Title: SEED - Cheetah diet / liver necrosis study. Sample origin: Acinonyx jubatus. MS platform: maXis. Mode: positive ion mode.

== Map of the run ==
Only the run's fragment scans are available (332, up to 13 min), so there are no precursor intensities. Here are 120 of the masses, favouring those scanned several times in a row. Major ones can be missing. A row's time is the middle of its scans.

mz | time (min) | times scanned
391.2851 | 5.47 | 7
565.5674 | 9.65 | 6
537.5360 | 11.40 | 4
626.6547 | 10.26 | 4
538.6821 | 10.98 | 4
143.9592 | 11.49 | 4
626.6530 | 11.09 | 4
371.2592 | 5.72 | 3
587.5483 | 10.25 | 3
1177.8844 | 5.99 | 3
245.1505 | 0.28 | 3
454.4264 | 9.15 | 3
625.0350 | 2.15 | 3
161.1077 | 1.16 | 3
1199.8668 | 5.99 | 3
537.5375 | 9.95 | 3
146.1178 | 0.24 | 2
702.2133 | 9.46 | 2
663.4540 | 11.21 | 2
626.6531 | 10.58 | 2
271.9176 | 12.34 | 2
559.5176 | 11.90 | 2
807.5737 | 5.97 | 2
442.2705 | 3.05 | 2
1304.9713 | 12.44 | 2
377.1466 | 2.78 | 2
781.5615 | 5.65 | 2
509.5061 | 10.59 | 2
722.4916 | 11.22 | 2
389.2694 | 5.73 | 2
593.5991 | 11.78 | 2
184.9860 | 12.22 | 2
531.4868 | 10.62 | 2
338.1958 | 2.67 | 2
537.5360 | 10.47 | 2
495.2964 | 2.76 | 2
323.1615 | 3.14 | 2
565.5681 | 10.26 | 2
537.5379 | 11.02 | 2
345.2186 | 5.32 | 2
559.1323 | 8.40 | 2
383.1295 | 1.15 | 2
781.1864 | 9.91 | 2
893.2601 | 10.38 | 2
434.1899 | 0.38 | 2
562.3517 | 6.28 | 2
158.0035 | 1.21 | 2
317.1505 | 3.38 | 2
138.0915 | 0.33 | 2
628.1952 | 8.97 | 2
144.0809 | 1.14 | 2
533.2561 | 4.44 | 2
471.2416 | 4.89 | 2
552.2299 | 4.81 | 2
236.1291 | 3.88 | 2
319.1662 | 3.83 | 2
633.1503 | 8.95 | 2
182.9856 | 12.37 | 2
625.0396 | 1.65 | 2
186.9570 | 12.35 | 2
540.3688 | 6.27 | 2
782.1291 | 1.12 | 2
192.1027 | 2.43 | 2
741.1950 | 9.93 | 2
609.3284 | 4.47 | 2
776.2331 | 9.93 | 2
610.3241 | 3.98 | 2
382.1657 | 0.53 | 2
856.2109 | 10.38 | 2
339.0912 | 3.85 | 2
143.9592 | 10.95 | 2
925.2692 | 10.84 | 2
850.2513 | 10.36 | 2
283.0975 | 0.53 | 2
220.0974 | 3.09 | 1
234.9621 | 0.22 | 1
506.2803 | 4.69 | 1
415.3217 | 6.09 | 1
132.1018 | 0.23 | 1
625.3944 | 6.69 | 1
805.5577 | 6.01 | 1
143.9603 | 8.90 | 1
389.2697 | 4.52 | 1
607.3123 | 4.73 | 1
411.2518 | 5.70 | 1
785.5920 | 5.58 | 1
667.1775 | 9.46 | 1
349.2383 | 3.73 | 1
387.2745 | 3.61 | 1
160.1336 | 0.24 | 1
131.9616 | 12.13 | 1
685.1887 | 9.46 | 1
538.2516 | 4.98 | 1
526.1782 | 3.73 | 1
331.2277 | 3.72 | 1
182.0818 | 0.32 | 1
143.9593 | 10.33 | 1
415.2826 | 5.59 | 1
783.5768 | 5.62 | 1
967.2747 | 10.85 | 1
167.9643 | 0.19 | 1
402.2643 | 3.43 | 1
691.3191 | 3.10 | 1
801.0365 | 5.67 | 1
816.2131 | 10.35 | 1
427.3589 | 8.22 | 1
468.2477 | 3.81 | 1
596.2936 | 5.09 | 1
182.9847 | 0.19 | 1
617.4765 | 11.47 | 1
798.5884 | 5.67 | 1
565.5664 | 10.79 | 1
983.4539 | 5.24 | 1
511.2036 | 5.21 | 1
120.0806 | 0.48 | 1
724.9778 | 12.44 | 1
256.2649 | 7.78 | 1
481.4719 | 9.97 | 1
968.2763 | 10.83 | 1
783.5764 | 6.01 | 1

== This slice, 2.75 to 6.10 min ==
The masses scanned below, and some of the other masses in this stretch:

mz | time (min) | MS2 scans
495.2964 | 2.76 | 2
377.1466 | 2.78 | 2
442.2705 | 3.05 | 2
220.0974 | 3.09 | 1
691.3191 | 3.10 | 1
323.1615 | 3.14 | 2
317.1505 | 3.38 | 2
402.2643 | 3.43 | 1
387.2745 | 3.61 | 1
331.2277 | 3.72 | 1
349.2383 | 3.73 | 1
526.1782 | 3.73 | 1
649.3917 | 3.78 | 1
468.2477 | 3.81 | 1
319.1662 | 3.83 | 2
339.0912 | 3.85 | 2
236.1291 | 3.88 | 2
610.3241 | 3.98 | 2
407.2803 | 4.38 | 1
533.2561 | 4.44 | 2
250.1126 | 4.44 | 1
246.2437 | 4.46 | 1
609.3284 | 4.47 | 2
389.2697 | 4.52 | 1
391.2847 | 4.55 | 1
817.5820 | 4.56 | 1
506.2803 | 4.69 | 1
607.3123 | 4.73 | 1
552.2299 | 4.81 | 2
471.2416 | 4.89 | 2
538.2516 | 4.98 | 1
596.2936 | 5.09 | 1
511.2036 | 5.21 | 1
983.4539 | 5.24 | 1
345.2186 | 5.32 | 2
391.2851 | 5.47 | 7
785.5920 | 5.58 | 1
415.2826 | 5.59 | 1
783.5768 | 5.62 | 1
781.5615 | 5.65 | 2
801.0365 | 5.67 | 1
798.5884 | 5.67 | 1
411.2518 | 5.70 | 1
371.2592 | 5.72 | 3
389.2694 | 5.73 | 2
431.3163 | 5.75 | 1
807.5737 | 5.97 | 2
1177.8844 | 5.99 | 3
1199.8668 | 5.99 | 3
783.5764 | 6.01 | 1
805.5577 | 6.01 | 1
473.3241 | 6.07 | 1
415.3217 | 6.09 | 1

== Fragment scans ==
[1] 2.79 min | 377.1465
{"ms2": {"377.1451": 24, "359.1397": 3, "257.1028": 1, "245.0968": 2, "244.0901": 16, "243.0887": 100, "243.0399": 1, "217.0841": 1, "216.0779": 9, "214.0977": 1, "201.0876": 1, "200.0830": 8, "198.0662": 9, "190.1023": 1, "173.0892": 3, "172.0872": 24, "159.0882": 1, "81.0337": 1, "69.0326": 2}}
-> [M+H]+, C17H20N4O6, Cc1cc2nc3c(O)nc(=O)nc-3n(CC(O)C(O)C(O)CO)c2cc1C, Riboflavin [level 2]. Belongs to Pteridines and derivatives.
Fragment ions:
m/z 377.1451 C17H21N4O6+ (precursor)
m/z 243.0887 C12H11N4O2+ (*n1c2nc(=O)nc(O)c-2nc2cc(C)c(C)cc21)
m/z 214.0977 C12H12N3O+
m/z 198.0662 C11H8N3O+
m/z 172.0872 C10H10N3+
m/z 81.0337 C5H5O+

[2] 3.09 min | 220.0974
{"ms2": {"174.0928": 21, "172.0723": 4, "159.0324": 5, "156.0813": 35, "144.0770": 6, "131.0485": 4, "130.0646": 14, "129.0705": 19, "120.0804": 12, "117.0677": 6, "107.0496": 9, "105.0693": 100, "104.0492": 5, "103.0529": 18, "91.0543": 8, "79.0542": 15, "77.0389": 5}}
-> Composition C12H14NO3+; not identified further. Likely class: Carboxylic acids and derivatives.
Fragment ions:
m/z 156.0813 C11H10N+ (CH2O2 + H2O lost)
m/z 131.0485 C9H7O+ (C3H7NO2 lost)
m/z 130.0646 C9H8N+ (C3H6O3 lost)
m/z 129.0705 C10H9+ (C2H5NO3 lost)
m/z 120.0804 C8H10N+
m/z 107.0496 C7H7O+
m/z 105.0693 C8H9+
m/z 104.0492 C7H6N+
m/z 91.0543 C7H7+
m/z 79.0542 C6H7+
m/z 77.0389 C6H5+

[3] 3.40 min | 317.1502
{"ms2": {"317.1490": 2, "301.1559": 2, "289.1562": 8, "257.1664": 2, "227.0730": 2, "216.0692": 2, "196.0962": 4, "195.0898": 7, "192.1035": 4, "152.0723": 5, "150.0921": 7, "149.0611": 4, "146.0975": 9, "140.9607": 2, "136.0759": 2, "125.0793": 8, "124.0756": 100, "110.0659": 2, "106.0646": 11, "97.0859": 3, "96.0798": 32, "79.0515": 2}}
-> C17H21N2O4+; most likely C17H20N2O4 as [M+H]+. No structure assigned.
Fragment ions:
m/z 317.1490 C17H21N2O4+ (precursor)
m/z 289.1562 C16H21N2O3+ (CO lost)
m/z 150.0921 C9H12NO+
m/z 146.0975 C10H12N+
m/z 124.0756 C7H10NO+
m/z 106.0646 C7H8N+

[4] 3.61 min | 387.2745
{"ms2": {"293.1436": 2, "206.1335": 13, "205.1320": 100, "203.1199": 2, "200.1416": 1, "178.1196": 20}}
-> Composition C20H36N4NaO2+; not identified further.
Fragment ions:
m/z 205.1320 C10H18N2NaO+
m/z 178.1196 C9H17NNaO+

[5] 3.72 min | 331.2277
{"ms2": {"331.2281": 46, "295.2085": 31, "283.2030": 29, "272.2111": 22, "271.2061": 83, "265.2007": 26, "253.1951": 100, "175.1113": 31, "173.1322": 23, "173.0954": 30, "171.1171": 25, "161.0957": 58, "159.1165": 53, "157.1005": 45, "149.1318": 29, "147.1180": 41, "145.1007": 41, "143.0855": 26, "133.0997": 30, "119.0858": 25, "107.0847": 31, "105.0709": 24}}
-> Composition C21H31O3+; not identified further.
Fragment ions:
m/z 331.2281 C21H31O3+ (precursor)
m/z 271.2061 C19H27O+ (C2H4O2 lost)
m/z 253.1951 C19H25+ (C2H6O3 lost)
m/z 175.1113 C12H15O+
m/z 173.1322 C13H17+
m/z 173.0954 C12H13O+
m/z 171.1171 C13H15+
m/z 161.0957 C11H13O+
m/z 159.1165 C12H15+
m/z 157.1005 C12H13+
m/z 149.1318 C11H17+
m/z 147.1180 C11H15+
m/z 145.1007 C11H13+
m/z 143.0855 C11H11+
m/z 119.0858 C9H11+
m/z 107.0847 C8H11+
m/z 105.0709 C8H9+
Candidates for C21H30O3 [M+H]+, with the chance of each:
CC(=O)OC1CCC2(C)C(CCC3C4=CCC(=O)C4(C)CCC32)C1 (0.11)
CC(=O)OC1CCC2(C)C(CCC3C4=CC(=O)CC4(C)CCC32)C1 (0.07)
CC(=O)OC1CCC2(C)C(CCC3C4CCC(=O)C(C)=C4CC32)C1 (0.05)
CC(=O)OC1CCC2(C)C3=CC(=O)C4(C)CCCC4C3CCC2C1 (0.04)
something else (0.73)

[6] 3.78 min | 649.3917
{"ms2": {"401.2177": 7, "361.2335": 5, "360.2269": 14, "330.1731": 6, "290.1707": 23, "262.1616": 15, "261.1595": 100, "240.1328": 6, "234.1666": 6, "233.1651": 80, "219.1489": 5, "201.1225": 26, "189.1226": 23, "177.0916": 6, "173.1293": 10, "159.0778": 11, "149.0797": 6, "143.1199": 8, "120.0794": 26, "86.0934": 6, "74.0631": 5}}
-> C32H53N6O8+; most likely C32H52N6O8 as [M+H]+. No structure assigned. Likely class: Polypeptides.
Fragment ions:
m/z 290.1707 C12H24N3O5+
m/z 261.1595 C15H21N2O2+
m/z 233.1651 C14H21N2O+
m/z 219.1489 C13H19N2O+
m/z 177.0916 C11H13O2+
m/z 173.1293 C8H17N2O2+

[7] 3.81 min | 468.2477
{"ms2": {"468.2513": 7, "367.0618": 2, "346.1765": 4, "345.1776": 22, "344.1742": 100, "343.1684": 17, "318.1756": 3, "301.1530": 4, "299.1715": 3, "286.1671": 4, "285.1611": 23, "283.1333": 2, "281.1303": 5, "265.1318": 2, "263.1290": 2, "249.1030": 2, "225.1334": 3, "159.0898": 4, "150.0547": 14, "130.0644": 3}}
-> Composition C26H34N3O5+; not identified further. May be an in-source fragment.
Fragment ions:
m/z 468.2513 C26H34N3O5+ (precursor)
m/z 344.1742 C19H24N2O4+•
m/z 343.1684 C24H23O2+
m/z 285.1611 C17H21N2O2+
m/z 150.0547 C8H8NO2+

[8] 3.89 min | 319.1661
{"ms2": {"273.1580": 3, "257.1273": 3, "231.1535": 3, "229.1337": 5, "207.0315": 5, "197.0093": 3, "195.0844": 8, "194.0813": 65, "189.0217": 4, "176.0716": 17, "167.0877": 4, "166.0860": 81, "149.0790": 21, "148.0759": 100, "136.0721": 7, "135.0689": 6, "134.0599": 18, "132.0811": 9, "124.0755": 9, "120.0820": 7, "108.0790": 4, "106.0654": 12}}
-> C17H23N2O4+; most likely C17H22N2O4 as [M+H]+. No structure assigned.
Fragment ions:
m/z 229.1337 C14H17N2O+ (C3H6O3 lost)
m/z 194.0813 C10H12NO3+
m/z 176.0716 C10H10NO2+
m/z 166.0860 C9H12NO2+
m/z 148.0759 C9H10NO+
m/z 134.0599 C8H8NO+
m/z 132.0811 C9H10N+
m/z 124.0755 C7H10NO+
m/z 106.0654 C7H8N+

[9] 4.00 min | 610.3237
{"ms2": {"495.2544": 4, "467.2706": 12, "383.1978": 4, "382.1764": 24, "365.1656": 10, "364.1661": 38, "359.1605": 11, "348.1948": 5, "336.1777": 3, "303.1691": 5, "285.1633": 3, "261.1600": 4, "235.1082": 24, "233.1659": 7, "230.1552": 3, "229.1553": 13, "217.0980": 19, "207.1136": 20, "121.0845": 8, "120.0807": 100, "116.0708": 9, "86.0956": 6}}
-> C32H44N5O7+; most likely C32H43N5O7 as [M+H]+. No structure assigned. Likely class: Polypeptides.
Fragment ions:
m/z 467.2706 C31H35N2O2+
m/z 382.1764 C21H24N3O4+
m/z 364.1661 C21H22N3O3+
m/z 359.1605 C19H23N2O5+
m/z 235.1082 C12H15N2O3+
m/z 233.1659 C14H21N2O+
m/z 229.1553 C11H21N2O3+
m/z 217.0980 C12H13N2O2+
m/z 207.1136 C11H15N2O2+
m/z 120.0807 C8H10N+
m/z 116.0708 C5H10NO2+
m/z 86.0956 C5H12N+
Candidates for C32H43N5O7 [M+H]+, with the chance of each:
CC(C)CC(NC(=O)C(Cc1ccccc1)NC(=O)C(CO)NC(=O)C(N)Cc1ccccc1)C(=O)N1CCCC1C(=O)O (in silico) (0.14)
CCC(C)C(NC(=O)C(Cc1ccccc1)NC(=O)C(CO)NC(=O)C(N)Cc1ccccc1)C(=O)N1CCCC1C(=O)O (in silico) (0.10)
something else (0.76)

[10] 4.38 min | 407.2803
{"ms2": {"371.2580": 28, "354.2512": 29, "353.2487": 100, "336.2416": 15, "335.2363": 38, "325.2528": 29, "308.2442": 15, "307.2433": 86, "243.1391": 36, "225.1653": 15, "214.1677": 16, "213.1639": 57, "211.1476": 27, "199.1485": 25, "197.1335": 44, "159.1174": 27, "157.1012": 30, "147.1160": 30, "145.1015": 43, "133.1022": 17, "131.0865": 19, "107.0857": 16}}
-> 3-alpha-7-beta-12-keto, C24H38O5, [M+H]+, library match (level 2). SMILES CC(CCC(=O)O)C1CCC2C3C(O)CC4CC(O)CCC4(C)C3CC(=O)C12C.
Fragment ions:
m/z 371.2580 C24H35O3+ (2 H2O lost)
m/z 353.2487 C24H33O2+ (3 H2O lost)
m/z 335.2363 C24H31O+
m/z 325.2528 C23H33O+
m/z 307.2433 C23H31+
m/z 213.1639 C16H21+
m/z 211.1476 C16H19+
m/z 199.1485 C15H19+
m/z 197.1335 C15H17+
m/z 159.1174 C12H15+
m/z 157.1012 C12H13+
m/z 145.1015 C11H13+
m/z 133.1022 C10H13+
m/z 131.0865 C10H11+
m/z 107.0857 C8H11+

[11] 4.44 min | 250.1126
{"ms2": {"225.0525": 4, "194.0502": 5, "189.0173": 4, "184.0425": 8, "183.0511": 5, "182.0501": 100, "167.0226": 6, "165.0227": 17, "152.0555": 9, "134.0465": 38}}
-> C11H16N5S+; most likely C11H15N5S as [M+H]+. No structure assigned.
Fragment ions:
m/z 194.0502 C7H8N5S+ (C4H8 lost)
m/z 182.0501 C6H8N5S+ (C5H8 lost)
m/z 165.0227 C6H5N4S+ (C5H11N lost)
m/z 134.0465 C5H4N5+
Candidates for C11H15N5S [M+H]+, with the chance of each:
N-(3-methylbut-2-enyl)-2-methylsulfanyl-7H-purin-6-amine, CSc1nc(NCC=C(C)C)c2[nH]cnc2n1 (0.34)
something else (0.66)

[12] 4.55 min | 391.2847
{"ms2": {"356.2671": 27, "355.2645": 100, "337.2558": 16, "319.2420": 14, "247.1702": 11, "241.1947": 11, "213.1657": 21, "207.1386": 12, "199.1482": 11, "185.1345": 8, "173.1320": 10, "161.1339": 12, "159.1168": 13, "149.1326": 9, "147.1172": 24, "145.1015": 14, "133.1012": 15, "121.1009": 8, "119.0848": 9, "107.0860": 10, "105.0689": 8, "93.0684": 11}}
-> Putatively cholic acid (C24H40O5, [M+H-H2O]+): C(CC(=O)O)C(C)C1CCC2C3C(O)CC4CC(O)CCC4(C)C3CC(O)C12C Alternative with the same formula: Muricholic acid (CC(CCC(=O)O)C1CCC2C3C(O)C(O)C4CC(O)CCC4(C)C3CCC12C).
Fragment ions:
m/z 355.2645 C24H35O2+ (2 H2O lost)
m/z 319.2420 C24H31+
m/z 247.1702 C16H23O2+
m/z 241.1947 C18H25+
m/z 207.1386 C13H19O2+
m/z 199.1482 C15H19+
m/z 173.1320 C13H17+
m/z 159.1168 C12H15+
m/z 149.1326 C11H17+
m/z 147.1172 C11H15+
m/z 145.1015 C11H13+
m/z 133.1012 C10H13+
m/z 121.1009 C9H13+
m/z 119.0848 C9H11+
m/z 107.0860 C8H11+

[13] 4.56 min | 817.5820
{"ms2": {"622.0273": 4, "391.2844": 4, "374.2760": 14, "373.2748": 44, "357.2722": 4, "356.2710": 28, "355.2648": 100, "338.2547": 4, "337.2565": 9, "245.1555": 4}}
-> Elutes with scan 12, and together they fit one molecule, C24H40O5, as [M+H-H2O]+ there and [2M+H]+ here. That would make the ion C48H81O10+.
Fragment ions:
m/z 373.2748 C24H37O3+
m/z 355.2648 C24H35O2+

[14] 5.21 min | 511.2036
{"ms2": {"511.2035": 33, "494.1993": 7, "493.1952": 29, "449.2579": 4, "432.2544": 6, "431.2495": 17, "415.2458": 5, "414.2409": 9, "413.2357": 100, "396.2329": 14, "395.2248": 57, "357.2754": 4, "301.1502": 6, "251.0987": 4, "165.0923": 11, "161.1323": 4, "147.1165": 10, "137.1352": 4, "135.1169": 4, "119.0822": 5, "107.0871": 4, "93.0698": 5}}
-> Best formula C24H27FN8O2S as [M+H]+; not identified further.
Fragment ions:
m/z 511.2035 C24H28FN8O2S+ (precursor)
m/z 493.1952 C24H26FN8OS+ (H2O lost)
m/z 396.2329 C21H27FN7+
m/z 301.1502 C13H22FN4OS+
m/z 161.1323 C12H17+
m/z 147.1165 C11H15+
m/z 135.1169 C10H15+
m/z 119.0822 C4H11N2O2+
m/z 107.0871 C5H12FO+
m/z 93.0698 C7H9+

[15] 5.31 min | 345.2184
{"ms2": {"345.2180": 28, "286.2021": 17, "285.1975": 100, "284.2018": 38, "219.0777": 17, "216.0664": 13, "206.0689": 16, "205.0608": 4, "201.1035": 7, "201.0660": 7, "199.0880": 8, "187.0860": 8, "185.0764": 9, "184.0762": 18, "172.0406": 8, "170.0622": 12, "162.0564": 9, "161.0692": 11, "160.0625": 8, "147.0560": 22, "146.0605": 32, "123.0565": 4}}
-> C20H29N2O3+; most likely C20H28N2O3 as [M+H]+. No structure assigned.
Fragment ions:
m/z 345.2180 C20H29N2O3+ (precursor)
m/z 285.1975 C18H25N2O+ (C2H4O2 lost)
m/z 284.2018 C19H26NO+ (CH3NO2 lost)
m/z 219.0777 C11H11N2O3+
m/z 216.0664 C12H10NO3+
m/z 206.0689 C10H10N2O3+•
m/z 205.0608 C10H9N2O3+
m/z 201.0660 C11H9N2O2+
m/z 187.0860 C11H11N2O+
m/z 184.0762 C12H10NO+
m/z 147.0560 C8H7N2O+
m/z 146.0605 C9H8NO+

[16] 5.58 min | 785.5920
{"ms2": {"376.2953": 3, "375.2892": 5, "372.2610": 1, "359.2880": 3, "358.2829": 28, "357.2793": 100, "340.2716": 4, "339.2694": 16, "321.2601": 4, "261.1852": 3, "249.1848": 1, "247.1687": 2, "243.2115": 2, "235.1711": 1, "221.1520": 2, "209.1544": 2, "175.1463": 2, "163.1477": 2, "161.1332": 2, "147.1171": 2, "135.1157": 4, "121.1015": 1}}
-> Composition C48H81O8+; not identified further. Likely class: Steroids and steroid derivatives.
Fragment ions:
m/z 375.2892 C24H39O3+
m/z 357.2793 C24H37O2+
m/z 339.2694 C24H35O+

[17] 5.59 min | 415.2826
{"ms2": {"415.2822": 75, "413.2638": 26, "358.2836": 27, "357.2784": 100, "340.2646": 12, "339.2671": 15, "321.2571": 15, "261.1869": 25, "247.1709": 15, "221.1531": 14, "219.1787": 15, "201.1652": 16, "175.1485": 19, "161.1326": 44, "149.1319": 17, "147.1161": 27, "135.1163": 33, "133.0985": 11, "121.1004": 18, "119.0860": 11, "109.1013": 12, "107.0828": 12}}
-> [M+Na]+ of C24H40O4. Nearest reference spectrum ChenoDeoxyCholic acid, CC(CCC(=O)O)C1CCC2C3C(O)CC4CC(O)CCC4(C)C3CCC12C; the fit is partial, so an isomer is as likely. Ambiguous: Isodeoxycholic acid (CC(CCC(=O)O)C1CCC2C3C(O)CC4CCCCC4(C)C3CC(O)C12C) fits too.
Fragment ions:
m/z 415.2822 C24H40NaO4+ (precursor)
m/z 221.1531 C14H21O2+
m/z 175.1485 C13H19+
m/z 161.1326 C12H17+
m/z 149.1319 C11H17+
m/z 147.1161 C11H15+
m/z 135.1163 C10H15+
m/z 121.1004 C9H13+
m/z 119.0860 C9H11+
m/z 109.1013 C8H13+

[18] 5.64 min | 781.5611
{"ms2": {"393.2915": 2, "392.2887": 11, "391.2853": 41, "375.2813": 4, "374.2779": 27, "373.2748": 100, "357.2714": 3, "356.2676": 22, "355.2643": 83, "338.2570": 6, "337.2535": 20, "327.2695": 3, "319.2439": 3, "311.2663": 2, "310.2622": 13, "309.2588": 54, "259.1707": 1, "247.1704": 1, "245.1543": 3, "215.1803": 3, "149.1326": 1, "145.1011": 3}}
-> Composition C48H77O8+; not identified further. Likely class: Steroids and steroid derivatives.
Fragment ions:
m/z 391.2853 C24H39O4+
m/z 373.2748 C24H37O3+
m/z 355.2643 C24H35O2+
m/z 337.2535 C24H33O+
m/z 309.2588 C23H33+

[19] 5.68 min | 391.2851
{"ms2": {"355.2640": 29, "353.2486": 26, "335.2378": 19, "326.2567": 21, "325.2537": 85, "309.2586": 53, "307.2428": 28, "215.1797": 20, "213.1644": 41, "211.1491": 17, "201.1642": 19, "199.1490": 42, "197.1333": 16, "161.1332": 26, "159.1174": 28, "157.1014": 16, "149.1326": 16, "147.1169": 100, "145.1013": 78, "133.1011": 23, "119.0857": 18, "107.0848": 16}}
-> Tentative: 12-Ketolithocholic acid (C24H38O4, [M+H]+), CC(CCC(=O)O)C1CCC2C3CCC4CC(O)CCC4(C)C3CC(=O)C12C, or a close isomer. Belongs to Steroids and steroid derivatives.
Fragment ions:
m/z 355.2640 C24H35O2+ (2 H2O lost)
m/z 309.2586 C23H33+
m/z 215.1797 C16H23+
m/z 213.1644 C16H21+
m/z 211.1491 C16H19+
m/z 201.1642 C15H21+
m/z 199.1490 C15H19+
m/z 161.1332 C12H17+
m/z 159.1174 C12H15+
m/z 157.1014 C12H13+
m/z 149.1326 C11H17+
m/z 147.1169 C11H15+
m/z 145.1013 C11H13+
m/z 133.1011 C10H13+
m/z 119.0857 C9H11+
m/z 107.0848 C8H11+

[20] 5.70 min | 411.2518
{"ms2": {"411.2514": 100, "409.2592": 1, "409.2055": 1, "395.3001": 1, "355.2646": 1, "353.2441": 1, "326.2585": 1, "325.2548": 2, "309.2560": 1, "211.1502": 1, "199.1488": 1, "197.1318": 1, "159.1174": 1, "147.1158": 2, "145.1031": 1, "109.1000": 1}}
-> Composition C24H36NaO4+; not identified further. This scan alone may not settle the call.

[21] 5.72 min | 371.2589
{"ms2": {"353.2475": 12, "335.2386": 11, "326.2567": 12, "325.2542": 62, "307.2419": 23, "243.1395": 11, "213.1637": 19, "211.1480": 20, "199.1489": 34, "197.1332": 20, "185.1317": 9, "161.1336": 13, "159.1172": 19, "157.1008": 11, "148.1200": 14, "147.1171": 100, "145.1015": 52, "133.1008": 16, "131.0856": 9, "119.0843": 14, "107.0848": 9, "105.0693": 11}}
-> Composition C24H35O3+; not identified further. Likely class: Steroids and steroid derivatives.
Fragment ions:
m/z 353.2475 C24H33O2+ (H2O lost)
m/z 335.2386 C24H31O+ (2 H2O lost)
m/z 325.2542 C23H33O+ (CH2O2 lost)
m/z 307.2419 C23H31+ (CH2O2 + H2O lost)
m/z 213.1637 C16H21+
m/z 211.1480 C16H19+
m/z 199.1489 C15H19+
m/z 197.1332 C15H17+
m/z 185.1317 C14H17+
m/z 161.1336 C12H17+
m/z 159.1172 C12H15+
m/z 157.1008 C12H13+
m/z 147.1171 C11H15+
m/z 145.1015 C11H13+
m/z 133.1008 C10H13+
m/z 131.0856 C10H11+
m/z 107.0848 C8H11+
m/z 105.0693 C8H9+

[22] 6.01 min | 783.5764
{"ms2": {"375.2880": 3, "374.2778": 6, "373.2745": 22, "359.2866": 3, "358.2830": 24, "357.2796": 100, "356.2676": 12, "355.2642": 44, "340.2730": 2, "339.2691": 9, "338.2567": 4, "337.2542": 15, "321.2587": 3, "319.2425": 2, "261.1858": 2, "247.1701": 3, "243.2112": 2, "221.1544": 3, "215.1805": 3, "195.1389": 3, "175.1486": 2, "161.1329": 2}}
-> [M+H]+ of C48H78O8; a weak lead is CC(CCC(=O)O)C1CCC2C3C(O)CC4CC(OC(=O)CCC(C)C5CCC6C7C(O)CC8CC(O)CCC8(C)C7CC(O)C56C)CCC4(C)C3CCC12C or something close to it.
Fragment ions:
m/z 373.2745 C24H37O3+
m/z 357.2796 C24H37O2+
m/z 355.2642 C24H35O2+
m/z 339.2691 C24H35O+
m/z 337.2542 C24H33O+
Candidates for C48H78O8 [M+H]+, with the chance of each:
CC(CCC(=O)O)C1CCC2C3C(O)CC4CC(OC(=O)CCC(C)C5CCC6C7C(O)CC8CC(O)CCC8(C)C7CC(O)C56C)CCC4(C)C3CCC12C (0.38)
CC(CCC(=O)OC1CCC2(C)C(C1)CC(O)C1C2CC(O)C2(C)C(C(C)CCC(=O)O)CCC12)C1CCC2C3CCC4CC(O)CCC4(C)C3CC(O)C12C (0.10)
CC(CCC(=O)OC1CCC2(C)C(C1)CC(O)C1C2CC(O)C2(C)C(C(C)CCC(=O)O)CCC12)C1CCC2C3C(O)CC4CC(O)CCC4(C)C3CCC12C (0.07)
something else (0.45)

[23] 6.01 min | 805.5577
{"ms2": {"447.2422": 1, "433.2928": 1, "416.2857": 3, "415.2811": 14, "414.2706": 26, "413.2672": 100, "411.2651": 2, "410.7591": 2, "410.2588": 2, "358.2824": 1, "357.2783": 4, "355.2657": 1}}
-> Comes out with scan 22, and together they fit one molecule, C48H78O8, as [M+H]+ there and [M+Na]+ here. [M+Na]+ of C48H78O8; a weak lead is CC(CCC(=O)O)C1CCC2C3C(O)CC4CC(OC(=O)CCC(C)C5CCC6C7C(O)CC8CC(O)CCC8(C)C7CC(O)C56C)CCC4(C)C3CCC12C or something close to it. This ion alone may not settle the call.
Fragment ions:
m/z 415.2811 C24H40NaO4+

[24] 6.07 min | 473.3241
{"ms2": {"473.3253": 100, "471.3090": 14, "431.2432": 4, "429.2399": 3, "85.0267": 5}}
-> Best ion formula, uncertain: C27H46NaO5+. This scan alone may not settle the call.

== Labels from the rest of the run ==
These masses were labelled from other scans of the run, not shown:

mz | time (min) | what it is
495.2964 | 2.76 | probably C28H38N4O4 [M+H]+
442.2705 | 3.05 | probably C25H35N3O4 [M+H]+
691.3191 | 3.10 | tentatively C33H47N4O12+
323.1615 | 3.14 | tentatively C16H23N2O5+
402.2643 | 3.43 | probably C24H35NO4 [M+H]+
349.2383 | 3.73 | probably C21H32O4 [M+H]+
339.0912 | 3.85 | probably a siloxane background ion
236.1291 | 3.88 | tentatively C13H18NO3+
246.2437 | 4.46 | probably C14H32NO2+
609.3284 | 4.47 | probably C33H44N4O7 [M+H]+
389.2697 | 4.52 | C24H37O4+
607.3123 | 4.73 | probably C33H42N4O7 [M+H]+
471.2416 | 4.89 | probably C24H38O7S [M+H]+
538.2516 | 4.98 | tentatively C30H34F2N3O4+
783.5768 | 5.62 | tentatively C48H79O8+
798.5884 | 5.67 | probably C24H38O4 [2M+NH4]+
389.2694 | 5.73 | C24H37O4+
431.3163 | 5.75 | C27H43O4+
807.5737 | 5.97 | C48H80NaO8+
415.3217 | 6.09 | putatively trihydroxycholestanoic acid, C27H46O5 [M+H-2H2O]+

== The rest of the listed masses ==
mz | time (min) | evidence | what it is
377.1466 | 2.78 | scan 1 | putatively Riboflavin, C17H20N4O6 [M+H]+
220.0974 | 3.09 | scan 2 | C12H14NO3+
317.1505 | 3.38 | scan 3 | probably C17H20N2O4 [M+H]+
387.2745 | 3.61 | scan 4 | C20H36N4NaO2+
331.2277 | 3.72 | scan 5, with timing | probably [M+H-H2O]+ of the molecule that gives 349.2383 (C21H32O4)
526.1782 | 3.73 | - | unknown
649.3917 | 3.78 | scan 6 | probably C32H52N6O8 [M+H]+
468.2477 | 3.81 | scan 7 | probably C26H34N3O5+
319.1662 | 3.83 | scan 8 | probably C17H22N2O4 [M+H]+
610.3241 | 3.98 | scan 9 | probably C32H43N5O7 [M+H]+
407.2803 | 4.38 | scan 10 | putatively 3-alpha-7-beta-12-keto, C24H38O5 [M+H]+
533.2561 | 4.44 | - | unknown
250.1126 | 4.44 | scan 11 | probably C11H15N5S [M+H]+
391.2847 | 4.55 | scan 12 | putatively cholic acid or an isomer, C24H40O5 [M+H-H2O]+
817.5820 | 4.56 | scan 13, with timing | probably [2M+H]+ of the molecule that gives 391.2847 (putatively cholic acid or an isomer)
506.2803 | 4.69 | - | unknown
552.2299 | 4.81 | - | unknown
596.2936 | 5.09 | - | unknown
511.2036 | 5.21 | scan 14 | probably C24H27FN8O2S [M+H]+
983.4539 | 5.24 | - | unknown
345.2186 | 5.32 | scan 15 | probably C20H28N2O3 [M+H]+
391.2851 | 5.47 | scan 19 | tentatively 12-Ketolithocholic acid or an isomer, C24H38O4 [M+H]+
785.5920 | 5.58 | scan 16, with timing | probably [2M+H]+ of the molecule that gives 415.2826 (tentatively ChenoDeoxyCholic acid or an isomer)
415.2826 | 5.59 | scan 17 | tentatively ChenoDeoxyCholic acid or an isomer, C24H40O4 [M+Na]+
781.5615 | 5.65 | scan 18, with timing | probably [2M+H]+ of the molecule that gives 798.5884 (C24H38O4)
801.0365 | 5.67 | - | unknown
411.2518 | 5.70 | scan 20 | probably C24H36NaO4+
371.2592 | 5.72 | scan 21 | C24H35O3+
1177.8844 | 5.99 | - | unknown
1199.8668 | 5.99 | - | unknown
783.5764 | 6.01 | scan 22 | tentatively CC(CCC(=O)O)C1CCC2C3C(O)CC4CC(OC(=O)CCC(C)C5CCC6C7C(O)CC8CC(O)CCC8(C)C7CC(O)C56C)CCC4(C)C3CCC12C or an isomer, C48H78O8 [M+H]+
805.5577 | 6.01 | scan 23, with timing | probably [M+Na]+ of the molecule that gives 783.5764 (C48H78O8)
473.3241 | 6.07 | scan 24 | tentatively C27H46NaO5+

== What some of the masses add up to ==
- At 3.73 min, 2 masses probably come from one molecule, C21H32O4: 349.2383 [M+H]+ and 331.2277 [M+H-H2O]+.
- At 4.55 min, 2 masses probably come from one molecule, putatively cholic acid or an isomer (C24H40O5): 391.2847 [M+H-H2O]+ and 817.5820 [2M+H]+.
- At 5.59 min, 2 masses probably come from one molecule, tentatively ChenoDeoxyCholic acid or an isomer (C24H40O4): 415.2826 [M+Na]+ and 785.5920 [2M+H]+.
- At 5.67 min, 2 masses probably come from one molecule, C24H38O4: 798.5884 [2M+NH4]+ and 781.5615 [2M+H]+.
- At 6.01 min, 2 masses probably come from one molecule, tentatively CC(CCC(=O)O)C1CCC2C3C(O)CC4CC(OC(=O)CCC(C)C5CCC6C7C(O)CC8CC(O)CCC8(C)C7CC(O)C56C)CCC4(C)C3CCC12C or an isomer (C48H78O8): 783.5764 [M+H]+ and 805.5577 [M+Na]+.